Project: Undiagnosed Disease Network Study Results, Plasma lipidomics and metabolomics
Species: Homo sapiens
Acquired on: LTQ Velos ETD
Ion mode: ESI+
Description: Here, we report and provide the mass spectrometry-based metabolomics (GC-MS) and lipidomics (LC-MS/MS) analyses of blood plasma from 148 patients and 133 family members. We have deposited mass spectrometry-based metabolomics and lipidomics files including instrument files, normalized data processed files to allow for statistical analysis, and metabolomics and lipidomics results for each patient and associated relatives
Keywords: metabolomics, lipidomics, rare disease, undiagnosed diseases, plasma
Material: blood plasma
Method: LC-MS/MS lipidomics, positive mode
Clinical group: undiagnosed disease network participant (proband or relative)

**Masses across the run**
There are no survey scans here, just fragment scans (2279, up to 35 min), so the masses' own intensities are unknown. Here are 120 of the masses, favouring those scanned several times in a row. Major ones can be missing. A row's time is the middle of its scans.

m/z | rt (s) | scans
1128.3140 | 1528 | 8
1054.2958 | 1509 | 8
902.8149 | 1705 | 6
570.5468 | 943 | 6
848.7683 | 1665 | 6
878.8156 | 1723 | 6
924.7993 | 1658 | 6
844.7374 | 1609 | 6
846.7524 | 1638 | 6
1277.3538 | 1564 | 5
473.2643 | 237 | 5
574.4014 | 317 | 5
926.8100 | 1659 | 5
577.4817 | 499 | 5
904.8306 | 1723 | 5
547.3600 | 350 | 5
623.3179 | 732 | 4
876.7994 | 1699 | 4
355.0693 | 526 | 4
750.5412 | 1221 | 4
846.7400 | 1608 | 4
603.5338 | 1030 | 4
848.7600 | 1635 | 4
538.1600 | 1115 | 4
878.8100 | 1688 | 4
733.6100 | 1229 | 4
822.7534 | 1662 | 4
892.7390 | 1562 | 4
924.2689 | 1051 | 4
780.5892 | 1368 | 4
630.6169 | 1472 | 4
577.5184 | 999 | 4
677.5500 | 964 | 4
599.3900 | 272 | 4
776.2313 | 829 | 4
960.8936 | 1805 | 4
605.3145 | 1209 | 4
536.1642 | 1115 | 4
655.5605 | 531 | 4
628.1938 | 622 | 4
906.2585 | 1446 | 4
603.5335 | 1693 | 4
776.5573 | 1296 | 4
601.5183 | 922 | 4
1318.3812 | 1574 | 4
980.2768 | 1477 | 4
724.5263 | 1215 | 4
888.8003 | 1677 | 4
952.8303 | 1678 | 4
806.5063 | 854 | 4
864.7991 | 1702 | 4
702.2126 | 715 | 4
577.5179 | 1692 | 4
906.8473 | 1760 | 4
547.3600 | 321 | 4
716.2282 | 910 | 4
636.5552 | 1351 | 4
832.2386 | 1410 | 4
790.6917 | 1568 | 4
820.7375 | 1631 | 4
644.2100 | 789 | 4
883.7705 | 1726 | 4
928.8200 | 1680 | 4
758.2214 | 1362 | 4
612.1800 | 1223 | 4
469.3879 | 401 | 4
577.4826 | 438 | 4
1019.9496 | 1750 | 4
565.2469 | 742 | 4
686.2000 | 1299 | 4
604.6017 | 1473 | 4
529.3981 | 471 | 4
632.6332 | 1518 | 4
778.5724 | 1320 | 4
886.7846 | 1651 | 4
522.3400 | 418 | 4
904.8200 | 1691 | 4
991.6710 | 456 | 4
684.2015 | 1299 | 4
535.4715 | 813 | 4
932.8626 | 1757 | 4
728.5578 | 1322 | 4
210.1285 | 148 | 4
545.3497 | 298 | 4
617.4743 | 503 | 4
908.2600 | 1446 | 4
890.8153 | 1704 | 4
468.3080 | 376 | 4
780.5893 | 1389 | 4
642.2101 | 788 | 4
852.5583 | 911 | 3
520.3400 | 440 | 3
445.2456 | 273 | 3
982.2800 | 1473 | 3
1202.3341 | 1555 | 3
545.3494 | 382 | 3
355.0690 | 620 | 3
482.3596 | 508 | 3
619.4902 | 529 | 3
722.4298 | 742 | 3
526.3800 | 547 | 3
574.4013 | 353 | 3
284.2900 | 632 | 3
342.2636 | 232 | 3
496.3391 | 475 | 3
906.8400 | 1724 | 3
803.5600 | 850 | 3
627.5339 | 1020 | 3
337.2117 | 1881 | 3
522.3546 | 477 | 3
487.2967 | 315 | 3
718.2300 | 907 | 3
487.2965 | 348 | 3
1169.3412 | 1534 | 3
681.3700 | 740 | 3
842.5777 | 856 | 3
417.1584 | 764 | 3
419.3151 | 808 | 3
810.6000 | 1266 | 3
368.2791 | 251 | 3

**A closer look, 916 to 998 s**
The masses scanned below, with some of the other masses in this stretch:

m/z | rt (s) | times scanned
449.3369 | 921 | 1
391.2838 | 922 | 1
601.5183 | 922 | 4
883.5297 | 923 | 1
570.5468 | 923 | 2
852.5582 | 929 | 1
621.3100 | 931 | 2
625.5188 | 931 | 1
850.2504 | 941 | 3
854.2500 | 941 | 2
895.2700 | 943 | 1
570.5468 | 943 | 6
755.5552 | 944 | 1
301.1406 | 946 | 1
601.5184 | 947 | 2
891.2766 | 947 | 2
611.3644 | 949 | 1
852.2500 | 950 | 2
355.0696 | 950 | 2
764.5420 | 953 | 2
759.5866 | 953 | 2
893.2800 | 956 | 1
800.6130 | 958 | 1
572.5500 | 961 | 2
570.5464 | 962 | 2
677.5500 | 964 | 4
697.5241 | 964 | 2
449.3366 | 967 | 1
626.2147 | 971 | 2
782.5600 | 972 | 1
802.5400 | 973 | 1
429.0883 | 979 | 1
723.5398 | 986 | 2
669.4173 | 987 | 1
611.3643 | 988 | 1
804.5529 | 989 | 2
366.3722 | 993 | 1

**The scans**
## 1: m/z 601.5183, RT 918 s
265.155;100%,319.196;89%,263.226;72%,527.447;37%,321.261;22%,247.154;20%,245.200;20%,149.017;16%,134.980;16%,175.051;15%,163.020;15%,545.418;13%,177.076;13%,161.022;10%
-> Tentative composition C39H69O4+. This scan alone may not settle the call. Much of the strong signal is not assigned to this ion.

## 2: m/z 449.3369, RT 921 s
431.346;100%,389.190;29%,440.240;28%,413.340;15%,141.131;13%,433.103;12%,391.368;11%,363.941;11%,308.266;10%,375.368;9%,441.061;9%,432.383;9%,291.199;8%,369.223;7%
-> Tentative composition C26H45N2O4+. This scan alone may not settle the call. Much of the strong signal is not assigned to this ion.

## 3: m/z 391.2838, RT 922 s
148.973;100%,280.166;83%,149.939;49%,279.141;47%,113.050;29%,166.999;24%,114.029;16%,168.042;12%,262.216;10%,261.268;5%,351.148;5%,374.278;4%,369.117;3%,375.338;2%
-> Tentative composition C24H39O4+. This scan alone may not settle the call. Much of the strong signal is not assigned to this ion.

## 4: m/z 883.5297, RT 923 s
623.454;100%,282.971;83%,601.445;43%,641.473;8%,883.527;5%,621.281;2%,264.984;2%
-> Probably PI 36:3, C45H81O13P, as [M+Na]+. This scan alone may not settle the call. Estimated probability 0.75.
Assigned peaks: 623.454 C36H63O8+; 641.473 C38H66NaO6+; 883.527 C45H81NaO13P+ precursor

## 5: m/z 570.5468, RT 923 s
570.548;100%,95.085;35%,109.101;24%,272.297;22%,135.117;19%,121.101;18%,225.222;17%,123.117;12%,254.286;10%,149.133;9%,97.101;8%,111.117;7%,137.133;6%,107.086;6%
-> Small ions: 149.133 C11H17+, 137.133 C10H17+, 135.117 C10H15+, 123.117 C9H15+, 121.101 C9H13+, 111.117 C8H15+, 109.101 C8H13+, 107.086 C8H11+, 97.101 C7H13+, 95.085 C7H11+. No formula scored well. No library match.

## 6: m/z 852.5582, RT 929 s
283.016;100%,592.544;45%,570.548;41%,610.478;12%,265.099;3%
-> Tentative composition C43H83NO13P+. Estimated probability 0.84. Class: Glycerophospholipids. Another ion of the same compound would help confirm this.
Assigned peaks: 283.016 C15H8O4P+; 570.548 C35H72NO4+

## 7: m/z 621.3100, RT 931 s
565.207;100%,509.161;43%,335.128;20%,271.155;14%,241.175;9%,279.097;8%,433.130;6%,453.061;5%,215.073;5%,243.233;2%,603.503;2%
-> Ion formula C33H51O7P2+; adduct and structure open. This scan alone may not settle the call. Much of the strong signal is not assigned to this ion.

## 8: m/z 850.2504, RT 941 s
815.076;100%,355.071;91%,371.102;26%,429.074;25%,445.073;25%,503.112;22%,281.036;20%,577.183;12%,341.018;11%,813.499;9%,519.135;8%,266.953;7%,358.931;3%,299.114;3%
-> Likely siloxane background ion. This scan alone may not settle the call. Estimated probability 0.93.

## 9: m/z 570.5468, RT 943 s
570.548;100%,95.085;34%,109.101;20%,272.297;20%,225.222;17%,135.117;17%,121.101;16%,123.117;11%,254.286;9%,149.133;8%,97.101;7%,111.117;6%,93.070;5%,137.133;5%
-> Small ions: 149.133 C11H17+, 137.133 C10H17+, 135.117 C10H15+, 123.117 C9H15+, 121.101 C9H13+, 111.117 C8H15+, 109.101 C8H13+, 97.101 C7H13+, 95.085 C7H11+, 93.070 C7H9+. No formula scored well. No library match.

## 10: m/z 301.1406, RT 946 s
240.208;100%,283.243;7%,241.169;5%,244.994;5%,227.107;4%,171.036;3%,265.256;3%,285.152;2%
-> Tentative composition C16H22NaO4+. This scan alone may not settle the call. Much of the strong signal is not assigned to this ion.

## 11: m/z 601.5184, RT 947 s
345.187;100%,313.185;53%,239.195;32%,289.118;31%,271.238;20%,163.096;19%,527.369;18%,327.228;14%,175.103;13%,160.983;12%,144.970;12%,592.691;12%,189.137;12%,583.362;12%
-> Tentative composition C39H69O4+. Much of the strong signal is not assigned to this ion.

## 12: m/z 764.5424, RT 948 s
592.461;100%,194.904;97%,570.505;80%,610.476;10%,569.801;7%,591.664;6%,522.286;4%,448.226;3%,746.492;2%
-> Tentative composition C40H79NO10P+. This scan alone may not settle the call. Much of the strong signal is not assigned to this ion.

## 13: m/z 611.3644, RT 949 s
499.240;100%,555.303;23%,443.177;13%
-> Tentative composition C40H52O3P+. Estimated probability 0.66. Class: Benzene and substituted derivatives.
Assigned peaks: 443.177 C28H28O3P+ (C12H24 lost); 499.240 C32H36O3P+ (C8H16 lost); 555.303 C36H44O3P+ (C4H8 lost)
Possible structures for C40H51O3P [M+H]+ (probability): CC(C)(C)c1ccc(OP(Oc2ccc(-c3ccccc3)cc2)Oc2ccc(C(C)(C)C)cc2C(C)(C)C)c(C(C)(C)C)c1 (in silico): 0.10; other: 0.90

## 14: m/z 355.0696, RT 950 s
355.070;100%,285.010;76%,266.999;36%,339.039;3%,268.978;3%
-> Likely siloxane background ion. Estimated probability 0.95.

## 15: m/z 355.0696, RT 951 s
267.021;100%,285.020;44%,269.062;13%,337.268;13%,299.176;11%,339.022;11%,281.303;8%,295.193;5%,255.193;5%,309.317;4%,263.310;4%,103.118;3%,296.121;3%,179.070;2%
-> Likely siloxane background ion. This scan alone may not settle the call. Estimated probability 0.93.

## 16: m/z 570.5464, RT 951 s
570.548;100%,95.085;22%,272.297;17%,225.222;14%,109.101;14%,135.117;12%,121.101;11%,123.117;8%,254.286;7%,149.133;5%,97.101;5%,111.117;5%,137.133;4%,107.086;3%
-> Small ions: 149.133 C11H17+, 137.133 C10H17+, 135.117 C10H15+, 123.117 C9H15+, 121.101 C9H13+, 111.117 C8H15+, 109.101 C8H13+, 107.086 C8H11+, 97.101 C7H13+, 95.085 C7H11+. No formula scored well. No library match.

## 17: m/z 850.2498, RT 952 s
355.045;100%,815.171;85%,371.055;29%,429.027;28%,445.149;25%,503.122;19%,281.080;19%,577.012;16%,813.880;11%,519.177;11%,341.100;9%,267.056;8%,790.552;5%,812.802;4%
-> Likely siloxane background ion. This scan alone may not settle the call. Estimated probability 0.93.

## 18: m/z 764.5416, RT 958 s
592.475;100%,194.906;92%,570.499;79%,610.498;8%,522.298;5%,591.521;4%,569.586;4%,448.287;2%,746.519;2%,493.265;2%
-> Tentative composition C40H79NO10P+. This scan alone may not settle the call.

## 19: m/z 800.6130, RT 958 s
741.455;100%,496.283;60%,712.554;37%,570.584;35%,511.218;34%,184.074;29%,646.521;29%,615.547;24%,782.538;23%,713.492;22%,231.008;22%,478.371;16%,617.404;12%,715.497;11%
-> Tentative composition C45H87NO8P+. This scan alone may not settle the call.

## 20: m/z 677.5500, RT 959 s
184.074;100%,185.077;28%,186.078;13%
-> Likely inorganic or metal-containing ion. This scan alone may not settle the call. Estimated probability 0.78.

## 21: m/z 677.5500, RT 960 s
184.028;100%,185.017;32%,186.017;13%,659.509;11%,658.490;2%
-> Likely inorganic or metal-containing ion. This scan alone may not settle the call. Estimated probability 0.78.

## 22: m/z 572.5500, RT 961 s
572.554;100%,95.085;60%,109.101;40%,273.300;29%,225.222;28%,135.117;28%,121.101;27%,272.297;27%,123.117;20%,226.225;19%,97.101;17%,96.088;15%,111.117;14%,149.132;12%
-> Small ions: 149.132 C11H17+, 135.117 C10H15+, 123.117 C9H15+, 121.101 C9H13+, 111.117 C8H15+, 109.101 C8H13+, 97.101 C7H13+, 95.085 C7H11+. No formula scored well. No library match.

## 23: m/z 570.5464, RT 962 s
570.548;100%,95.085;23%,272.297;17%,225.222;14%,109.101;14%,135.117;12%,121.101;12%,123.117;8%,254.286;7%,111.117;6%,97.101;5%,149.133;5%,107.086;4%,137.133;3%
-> Small ions: 149.133 C11H17+, 137.133 C10H17+, 135.117 C10H15+, 123.117 C9H15+, 121.101 C9H13+, 111.117 C8H15+, 109.101 C8H13+, 107.086 C8H11+, 97.101 C7H13+, 95.085 C7H11+. No formula scored well. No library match.

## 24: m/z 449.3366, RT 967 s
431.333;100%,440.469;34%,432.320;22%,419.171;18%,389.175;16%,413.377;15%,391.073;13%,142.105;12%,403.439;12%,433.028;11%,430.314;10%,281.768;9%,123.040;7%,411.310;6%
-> Tentative composition C26H45N2O4+. Much of the strong signal is not assigned to this ion.

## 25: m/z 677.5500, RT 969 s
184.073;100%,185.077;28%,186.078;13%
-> Tentative composition C37H76N2O6P+. What was isolated is the M+2 isotope of that ion. Estimated probability 0.51.

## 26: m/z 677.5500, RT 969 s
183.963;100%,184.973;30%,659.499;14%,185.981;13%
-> Likely inorganic or metal-containing ion. This scan alone may not settle the call. Estimated probability 0.78.

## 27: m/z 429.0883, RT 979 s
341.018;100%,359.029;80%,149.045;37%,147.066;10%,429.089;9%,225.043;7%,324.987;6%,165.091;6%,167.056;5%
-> Likely siloxane background ion. Estimated probability 0.95.

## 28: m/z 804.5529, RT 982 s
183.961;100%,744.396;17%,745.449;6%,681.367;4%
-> Tentative composition C46H79NO8P+. This scan alone may not settle the call. Much of the strong signal is not assigned to this ion.

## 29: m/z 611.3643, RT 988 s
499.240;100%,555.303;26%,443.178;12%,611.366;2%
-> Tentative composition C40H52O3P+. Estimated probability 0.66. Class: Benzene and substituted derivatives.
Assigned peaks: 443.178 C28H28O3P+ (C12H24 lost); 499.240 C32H36O3P+ (C8H16 lost); 555.303 C36H44O3P+ (C4H8 lost); 611.366 C40H52O3P+ precursor
Possible structures for C40H51O3P [M+H]+ (probability): CC(C)(C)c1ccc(OP(Oc2ccc(-c3ccccc3)cc2)Oc2ccc(C(C)(C)C)cc2C(C)(C)C)c(C(C)(C)C)c1 (in silico): 0.10; other: 0.90

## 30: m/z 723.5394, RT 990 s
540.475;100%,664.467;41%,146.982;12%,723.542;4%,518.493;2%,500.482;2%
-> A weak lead: SM 34:2;O2, C39H77N2O6P, [M+Na]+. Estimated probability 0.55.
Assigned peaks: 146.982 C2H5NaO4P+; 540.475 C34H63NNaO2+ (C5H14NO4P lost); 664.467 C36H68NNaO6P+ (C3H9N lost); 723.542 C39H77N2NaO6P+ precursor

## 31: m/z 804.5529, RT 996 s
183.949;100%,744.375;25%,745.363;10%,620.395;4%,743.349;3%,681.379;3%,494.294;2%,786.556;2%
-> Ion formula C46H79NO8P+; adduct and structure open. This scan alone may not settle the call. Much of the strong signal is not assigned to this ion.

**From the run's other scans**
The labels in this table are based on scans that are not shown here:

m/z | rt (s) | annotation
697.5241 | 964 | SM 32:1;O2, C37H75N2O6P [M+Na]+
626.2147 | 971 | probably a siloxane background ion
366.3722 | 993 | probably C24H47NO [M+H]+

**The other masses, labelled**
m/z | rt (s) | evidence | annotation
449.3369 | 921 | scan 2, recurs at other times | tentatively C26H45N2O4+ (the spectrum may be mixed) (perhaps background, or a peak's tail)
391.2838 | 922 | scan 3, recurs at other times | tentatively C24H39O4+ (the spectrum may be mixed) (perhaps background, or a peak's tail)
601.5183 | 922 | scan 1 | tentatively C39H69O4+ (the spectrum may be mixed)
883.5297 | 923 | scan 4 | likely PI 36:3, C45H81O13P [M+Na]+
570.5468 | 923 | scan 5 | unassigned
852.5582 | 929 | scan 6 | tentatively C43H83NO13P+
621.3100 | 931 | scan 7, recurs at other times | probably C33H51O7P2+ (the spectrum may be mixed) (perhaps background, or a peak's tail)
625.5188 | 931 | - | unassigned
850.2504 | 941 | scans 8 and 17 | probably a siloxane background ion
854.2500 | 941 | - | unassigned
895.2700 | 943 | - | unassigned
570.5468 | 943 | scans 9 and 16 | unassigned
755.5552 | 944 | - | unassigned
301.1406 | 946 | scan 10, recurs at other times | tentatively C16H22NaO4+ (the spectrum may be mixed) (perhaps background, or a peak's tail)
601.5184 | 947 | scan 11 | tentatively C39H69O4+ (the spectrum may be mixed)
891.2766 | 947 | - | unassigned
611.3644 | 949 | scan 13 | tentatively C40H52O3P+
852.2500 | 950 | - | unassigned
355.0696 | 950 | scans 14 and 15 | probably a siloxane background ion
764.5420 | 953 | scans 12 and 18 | tentatively C40H79NO10P+ (the spectrum may be mixed)
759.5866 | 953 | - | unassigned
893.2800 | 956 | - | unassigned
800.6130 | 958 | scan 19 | tentatively C45H87NO8P+
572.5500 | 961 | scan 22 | unassigned
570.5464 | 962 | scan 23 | unassigned
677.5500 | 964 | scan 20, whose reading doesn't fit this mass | unassigned
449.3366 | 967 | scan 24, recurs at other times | tentatively C26H45N2O4+ (the spectrum may be mixed) (perhaps background, or a peak's tail)
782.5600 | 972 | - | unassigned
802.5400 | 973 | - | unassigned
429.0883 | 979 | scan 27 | probably a siloxane background ion
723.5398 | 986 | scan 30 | tentatively SM 34:2;O2, C39H77N2O6P [M+Na]+
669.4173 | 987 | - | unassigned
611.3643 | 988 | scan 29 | tentatively C40H52O3P+
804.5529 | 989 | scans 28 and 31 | tentatively C46H79NO8P+ (the spectrum may be mixed)